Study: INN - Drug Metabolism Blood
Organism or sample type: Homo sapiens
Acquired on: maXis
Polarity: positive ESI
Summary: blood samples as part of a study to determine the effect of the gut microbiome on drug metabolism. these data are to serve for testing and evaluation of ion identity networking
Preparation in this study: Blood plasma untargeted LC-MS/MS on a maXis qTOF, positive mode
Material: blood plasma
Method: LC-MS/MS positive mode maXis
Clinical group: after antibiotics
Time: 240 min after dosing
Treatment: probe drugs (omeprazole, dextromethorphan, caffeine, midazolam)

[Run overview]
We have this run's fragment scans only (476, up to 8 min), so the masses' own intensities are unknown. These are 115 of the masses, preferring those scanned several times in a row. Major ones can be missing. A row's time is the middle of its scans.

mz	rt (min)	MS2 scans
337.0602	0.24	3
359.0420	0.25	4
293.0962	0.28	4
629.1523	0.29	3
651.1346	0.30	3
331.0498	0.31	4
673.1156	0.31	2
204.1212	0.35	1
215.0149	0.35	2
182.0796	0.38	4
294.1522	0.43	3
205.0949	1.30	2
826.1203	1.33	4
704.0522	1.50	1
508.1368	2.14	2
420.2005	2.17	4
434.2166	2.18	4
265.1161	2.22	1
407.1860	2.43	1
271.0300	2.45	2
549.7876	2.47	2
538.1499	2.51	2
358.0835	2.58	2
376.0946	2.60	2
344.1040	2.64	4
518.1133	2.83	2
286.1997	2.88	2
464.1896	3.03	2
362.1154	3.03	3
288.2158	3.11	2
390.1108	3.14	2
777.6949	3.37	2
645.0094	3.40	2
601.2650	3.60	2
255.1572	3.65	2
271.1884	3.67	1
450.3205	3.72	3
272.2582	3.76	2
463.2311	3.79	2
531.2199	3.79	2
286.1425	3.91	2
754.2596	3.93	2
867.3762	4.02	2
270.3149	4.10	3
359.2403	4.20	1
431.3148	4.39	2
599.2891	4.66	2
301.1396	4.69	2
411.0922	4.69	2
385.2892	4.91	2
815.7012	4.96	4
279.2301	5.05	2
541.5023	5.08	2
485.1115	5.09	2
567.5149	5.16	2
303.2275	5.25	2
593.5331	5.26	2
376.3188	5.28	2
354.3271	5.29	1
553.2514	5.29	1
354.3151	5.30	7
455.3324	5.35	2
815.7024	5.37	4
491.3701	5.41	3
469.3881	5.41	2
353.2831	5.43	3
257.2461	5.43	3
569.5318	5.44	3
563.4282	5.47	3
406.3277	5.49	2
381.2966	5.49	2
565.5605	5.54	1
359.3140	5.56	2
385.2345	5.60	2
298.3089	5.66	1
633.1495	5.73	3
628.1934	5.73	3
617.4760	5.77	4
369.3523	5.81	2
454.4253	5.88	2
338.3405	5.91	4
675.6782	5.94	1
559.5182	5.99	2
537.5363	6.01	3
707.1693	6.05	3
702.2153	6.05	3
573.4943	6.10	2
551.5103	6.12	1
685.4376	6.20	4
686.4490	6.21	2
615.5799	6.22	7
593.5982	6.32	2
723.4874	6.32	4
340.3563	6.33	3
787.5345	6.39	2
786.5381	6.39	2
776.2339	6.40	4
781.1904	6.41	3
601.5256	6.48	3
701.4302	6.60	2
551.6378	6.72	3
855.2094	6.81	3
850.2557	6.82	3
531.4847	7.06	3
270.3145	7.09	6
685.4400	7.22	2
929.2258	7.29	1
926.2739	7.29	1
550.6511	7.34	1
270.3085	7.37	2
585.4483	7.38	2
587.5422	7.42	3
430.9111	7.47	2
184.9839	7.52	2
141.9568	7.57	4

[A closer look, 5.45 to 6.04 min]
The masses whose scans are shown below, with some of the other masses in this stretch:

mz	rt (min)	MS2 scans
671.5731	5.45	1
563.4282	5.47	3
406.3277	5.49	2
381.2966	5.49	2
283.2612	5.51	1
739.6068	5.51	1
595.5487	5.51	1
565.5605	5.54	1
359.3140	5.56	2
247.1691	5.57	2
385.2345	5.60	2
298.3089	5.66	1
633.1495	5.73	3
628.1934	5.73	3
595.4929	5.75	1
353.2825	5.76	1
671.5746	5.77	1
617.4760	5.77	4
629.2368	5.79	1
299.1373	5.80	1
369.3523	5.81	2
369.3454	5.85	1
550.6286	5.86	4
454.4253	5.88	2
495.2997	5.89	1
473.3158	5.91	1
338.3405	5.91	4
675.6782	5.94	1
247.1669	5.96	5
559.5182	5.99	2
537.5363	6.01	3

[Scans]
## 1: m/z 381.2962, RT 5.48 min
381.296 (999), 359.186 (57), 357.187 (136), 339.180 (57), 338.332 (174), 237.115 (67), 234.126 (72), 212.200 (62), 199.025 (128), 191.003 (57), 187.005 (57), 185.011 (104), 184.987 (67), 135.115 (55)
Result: Best ion formula, uncertain: C21H42NaO4+. Another ion of the same compound would help confirm this.

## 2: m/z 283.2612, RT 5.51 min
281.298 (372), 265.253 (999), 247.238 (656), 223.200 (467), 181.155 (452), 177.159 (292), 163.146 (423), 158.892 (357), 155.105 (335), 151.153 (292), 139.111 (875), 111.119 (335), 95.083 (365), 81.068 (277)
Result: Best ion formula, uncertain: C18H35O2+. Some main peaks are unassigned, so the spectrum may be mixed.

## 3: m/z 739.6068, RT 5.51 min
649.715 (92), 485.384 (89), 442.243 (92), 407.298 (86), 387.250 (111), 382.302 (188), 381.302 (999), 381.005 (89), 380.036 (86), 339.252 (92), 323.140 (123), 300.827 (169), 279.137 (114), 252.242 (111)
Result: Composition C42H84NaO8+; not identified further. A better scan would help confirm this.
Peaks:
407.298: C21H43O7+

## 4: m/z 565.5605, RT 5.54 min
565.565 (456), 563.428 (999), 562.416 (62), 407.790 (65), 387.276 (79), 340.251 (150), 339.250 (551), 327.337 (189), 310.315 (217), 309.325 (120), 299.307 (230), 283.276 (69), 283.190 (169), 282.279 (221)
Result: Best ion formula, uncertain: C36H73N2O2+. A better scan would help confirm this. Some main peaks are unassigned, so the spectrum may be mixed.

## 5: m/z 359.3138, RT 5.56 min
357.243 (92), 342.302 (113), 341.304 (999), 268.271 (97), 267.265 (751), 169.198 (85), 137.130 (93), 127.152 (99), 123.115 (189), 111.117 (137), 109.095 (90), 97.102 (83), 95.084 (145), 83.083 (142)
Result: Composition C21H43O4+; not identified further. A better scan would help confirm this.
Peaks:
341.304: C21H41O3+ (loss of H2O)
267.265: C18H35O+ (loss of C3H8O3)
123.115: C9H15+
111.117: C8H15+
97.102: C7H13+

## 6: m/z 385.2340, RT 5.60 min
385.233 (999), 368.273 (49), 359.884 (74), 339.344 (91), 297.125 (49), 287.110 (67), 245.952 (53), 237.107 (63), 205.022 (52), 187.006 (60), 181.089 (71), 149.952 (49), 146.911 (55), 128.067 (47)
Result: Best ion formula, uncertain: C22H34NaO4+. A better scan would help confirm this.

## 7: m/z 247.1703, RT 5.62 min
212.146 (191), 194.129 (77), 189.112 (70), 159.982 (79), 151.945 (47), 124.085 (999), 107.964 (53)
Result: Best ion formula, uncertain: C16H23O2+. A better scan would help confirm this. Some main peaks are unassigned, so the spectrum may be mixed.

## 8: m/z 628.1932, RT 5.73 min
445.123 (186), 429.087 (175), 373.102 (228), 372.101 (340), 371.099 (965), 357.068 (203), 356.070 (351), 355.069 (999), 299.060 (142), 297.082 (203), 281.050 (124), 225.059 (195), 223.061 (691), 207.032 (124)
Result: No confident match or formula.

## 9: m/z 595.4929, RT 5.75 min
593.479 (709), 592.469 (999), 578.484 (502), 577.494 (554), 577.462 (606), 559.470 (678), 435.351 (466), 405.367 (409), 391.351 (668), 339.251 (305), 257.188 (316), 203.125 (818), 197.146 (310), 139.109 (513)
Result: Best ion formula, uncertain: C36H67O6+. A better scan would help confirm this. Some main peaks are unassigned, so the spectrum may be mixed.

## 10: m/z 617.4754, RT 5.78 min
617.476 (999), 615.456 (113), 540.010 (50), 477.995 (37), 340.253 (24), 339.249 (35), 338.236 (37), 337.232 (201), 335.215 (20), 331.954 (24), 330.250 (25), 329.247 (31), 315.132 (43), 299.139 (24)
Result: Best ion formula, uncertain: C36H66NaO6+. A better scan would help confirm this.

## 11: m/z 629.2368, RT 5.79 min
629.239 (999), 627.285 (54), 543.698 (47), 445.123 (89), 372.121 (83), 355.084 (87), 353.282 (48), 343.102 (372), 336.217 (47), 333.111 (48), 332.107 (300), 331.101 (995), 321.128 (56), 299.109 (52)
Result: Tentative formulas, best first: C36H37O10+ 0.17.

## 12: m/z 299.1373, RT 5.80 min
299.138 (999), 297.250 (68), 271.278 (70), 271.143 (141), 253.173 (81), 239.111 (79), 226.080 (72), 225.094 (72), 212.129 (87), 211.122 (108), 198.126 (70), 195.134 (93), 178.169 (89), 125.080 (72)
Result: Best ion formula, uncertain: C17H19N2O3+. A better scan would help confirm this.

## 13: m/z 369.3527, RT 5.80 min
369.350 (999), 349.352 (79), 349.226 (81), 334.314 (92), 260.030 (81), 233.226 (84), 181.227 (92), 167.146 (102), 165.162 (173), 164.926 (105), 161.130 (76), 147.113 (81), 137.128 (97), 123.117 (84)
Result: Best ion formula, uncertain: C27H45+. This spectrum alone may not be enough to confirm it.

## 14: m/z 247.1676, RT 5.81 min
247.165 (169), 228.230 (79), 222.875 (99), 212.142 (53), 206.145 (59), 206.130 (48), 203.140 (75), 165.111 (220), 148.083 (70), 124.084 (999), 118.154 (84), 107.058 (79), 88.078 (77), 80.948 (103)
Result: Best ion formula, uncertain: C12H19N6+. A better scan would help confirm this. Some main peaks are unassigned, so the spectrum may be mixed.

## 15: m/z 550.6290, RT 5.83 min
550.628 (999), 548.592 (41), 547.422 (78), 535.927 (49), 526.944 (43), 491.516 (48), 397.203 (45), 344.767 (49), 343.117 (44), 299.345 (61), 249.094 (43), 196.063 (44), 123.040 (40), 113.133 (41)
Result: Best ion formula, uncertain: C38H80N+.

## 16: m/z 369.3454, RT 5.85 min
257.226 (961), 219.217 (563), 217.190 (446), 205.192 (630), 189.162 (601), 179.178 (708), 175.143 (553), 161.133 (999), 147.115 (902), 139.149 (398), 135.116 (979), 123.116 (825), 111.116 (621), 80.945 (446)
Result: Low-mass fragments fit 139.149 C10H19+, 111.116 C8H15+. Tentative formulas, best first: C22H45N2O2+ 0.17.

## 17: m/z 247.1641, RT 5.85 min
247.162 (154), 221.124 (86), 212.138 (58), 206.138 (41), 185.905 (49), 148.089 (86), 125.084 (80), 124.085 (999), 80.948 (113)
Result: Best ion formula, uncertain: C12H19N6+. A better scan would help confirm this. Some main peaks are unassigned, so the spectrum may be mixed.

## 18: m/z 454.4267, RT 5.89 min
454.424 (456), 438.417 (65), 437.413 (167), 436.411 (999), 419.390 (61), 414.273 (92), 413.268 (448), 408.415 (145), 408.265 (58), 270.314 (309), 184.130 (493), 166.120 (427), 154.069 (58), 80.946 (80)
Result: Composition C28H56NO3+; not identified further. A better scan would help confirm this.

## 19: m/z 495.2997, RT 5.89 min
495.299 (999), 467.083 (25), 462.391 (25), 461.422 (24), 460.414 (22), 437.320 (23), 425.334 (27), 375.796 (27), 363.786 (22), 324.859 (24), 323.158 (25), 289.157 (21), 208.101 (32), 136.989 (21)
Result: Composition C29H45NaO3P+; not identified further. Another ion of the same compound would help confirm this.

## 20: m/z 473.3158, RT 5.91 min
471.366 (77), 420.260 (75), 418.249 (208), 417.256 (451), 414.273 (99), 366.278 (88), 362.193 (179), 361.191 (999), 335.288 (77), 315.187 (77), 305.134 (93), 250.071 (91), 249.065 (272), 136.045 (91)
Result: Likely formula C29H45O3P ([M+H]+, ion C29H46O3P+). Likely class: Benzene and substituted derivatives. A better scan would help confirm this.
Possible structures for C29H45O3P [M+H]+ (probability):
CC(C)(C)c1ccc(OP(C)(=O)Oc2ccc(C(C)(C)C)cc2C(C)(C)C)c(C(C)(C)C)c1: 0.20
bis(2,4-ditert-butylphenyl) methyl phosphite, COP(Oc1ccc(C(C)(C)C)cc1C(C)(C)C)Oc1ccc(C(C)(C)C)cc1C(C)(C)C: 0.11
Cc1cc(C(C)(C)C)c(OP(O)Oc2ccc(C(C)(C)C)cc2C(C)(C)C)c(C(C)(C)C)c1: 0.09
not listed: 0.60
Peaks:
417.256: C25H38O3P+ (loss of C4H8)
361.191: C21H30O3P+
249.065: C13H14O3P+

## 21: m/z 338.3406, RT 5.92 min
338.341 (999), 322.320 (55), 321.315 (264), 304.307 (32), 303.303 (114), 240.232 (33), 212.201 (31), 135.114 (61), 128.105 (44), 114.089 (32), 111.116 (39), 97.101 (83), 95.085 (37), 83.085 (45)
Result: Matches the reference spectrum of FA 22:1 amide: C22H43NO, ion [M+H]+. Class: fatty acid amide.
Peaks:
338.341: C22H44NO+ (precursor)
321.315: C22H41O+ (loss of NH3)
303.303: C22H39+ (loss of H2O + NH3)
240.232: C15H30NO+ (loss of C7H14)
212.201: C13H26NO+
111.116: C8H15+
97.101: C7H13+
95.085: C7H11+
83.085: C6H11+

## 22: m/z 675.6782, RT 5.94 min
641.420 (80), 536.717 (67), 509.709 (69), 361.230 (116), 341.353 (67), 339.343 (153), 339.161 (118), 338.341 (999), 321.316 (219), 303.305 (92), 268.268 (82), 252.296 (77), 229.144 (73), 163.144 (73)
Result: Comes out with scan 21, and together they fit one molecule, C22H43NO, as [M+H]+ there and [2M+H]+ here. That would make the ion C44H87N2O2+.
Peaks:
341.353: C21H45N2O+
338.341: C22H44NO+
321.316: C22H41O+
303.305: C22H39+
163.144: C7H19N2O2+

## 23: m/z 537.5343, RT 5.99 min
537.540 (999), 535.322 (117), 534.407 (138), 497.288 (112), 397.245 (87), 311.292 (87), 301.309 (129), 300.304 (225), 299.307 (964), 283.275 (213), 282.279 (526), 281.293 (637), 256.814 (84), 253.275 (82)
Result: Best ion formula, uncertain: C34H69N2O2+. Likely class: Fatty Acyls.
Possible structures for C34H68N2O2 [M+H]+ (probability):
N-[2-(hexadecanoylamino)ethyl]hexadecanamide, CCCCCCCCCCCCCCCC(=O)NCCNC(=O)CCCCCCCCCCCCCCC: 0.39
2-hexyl-N-[2-(2-hexyldecanoylamino)ethyl]decanamide, CCCCCCCCC(CCCCCC)C(=O)NCCNC(=O)C(CCCCCC)CCCCCCCC: 0.05
not listed: 0.56
Peaks:
537.540: C34H69N2O2+ (precursor)
311.292: C20H39O2+
299.307: C18H39N2O+
283.275: C17H35N2O+
282.279: C18H36NO+
281.293: C18H37N2+

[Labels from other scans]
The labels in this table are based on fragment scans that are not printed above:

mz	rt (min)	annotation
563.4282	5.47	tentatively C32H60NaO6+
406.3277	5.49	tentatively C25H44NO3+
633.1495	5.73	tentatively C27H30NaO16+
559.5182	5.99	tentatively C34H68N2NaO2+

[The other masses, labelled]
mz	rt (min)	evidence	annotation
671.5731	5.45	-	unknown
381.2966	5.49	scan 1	tentatively C21H42NaO4+
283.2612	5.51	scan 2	tentatively C18H35O2+ (the spectrum may be mixed)
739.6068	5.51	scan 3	probably C42H84NaO8+
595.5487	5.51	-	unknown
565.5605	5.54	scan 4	tentatively C36H73N2O2+ (the spectrum may be mixed)
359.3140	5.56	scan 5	probably C21H43O4+
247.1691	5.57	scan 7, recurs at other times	tentatively C16H23O2+ (the spectrum may be mixed) (perhaps background, or a peak's tail)
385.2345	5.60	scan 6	tentatively C22H34NaO4+
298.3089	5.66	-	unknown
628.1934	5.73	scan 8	unknown
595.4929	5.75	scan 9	tentatively C36H67O6+ (the spectrum may be mixed)
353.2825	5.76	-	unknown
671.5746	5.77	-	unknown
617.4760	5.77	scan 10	tentatively C36H66NaO6+
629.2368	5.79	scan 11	unknown
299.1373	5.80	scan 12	tentatively C17H19N2O3+
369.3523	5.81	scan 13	tentatively C27H45+
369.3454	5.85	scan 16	unknown
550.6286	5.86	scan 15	tentatively C38H80N+
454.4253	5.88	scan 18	probably C28H56NO3+
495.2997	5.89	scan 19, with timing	probably [M+Na]+ of the molecule that gives 473.3158 (C29H45O3P)
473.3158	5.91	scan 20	probably C29H45O3P [M+H]+
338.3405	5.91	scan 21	putatively FA 22:1 amide, C22H43NO [M+H]+, usually a lab contaminant
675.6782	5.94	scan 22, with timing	probably [2M+H]+ of the molecule that gives 338.3405 (putatively FA 22:1 amide), usually a lab contaminant
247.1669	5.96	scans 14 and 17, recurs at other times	tentatively C12H19N6+ (the spectrum may be mixed) (perhaps background, or a peak's tail)
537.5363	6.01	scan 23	tentatively C34H69N2O2+

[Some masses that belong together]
- At 5.91 min, 2 masses probably come from one molecule, C29H45O3P: 473.3158 [M+H]+ and 495.2997 [M+Na]+.
- At 5.91 min, 2 masses probably come from one molecule, putatively FA 22:1 amide (C22H43NO), usually a lab contaminant: 338.3405 [M+H]+ and 675.6782 [2M+H]+.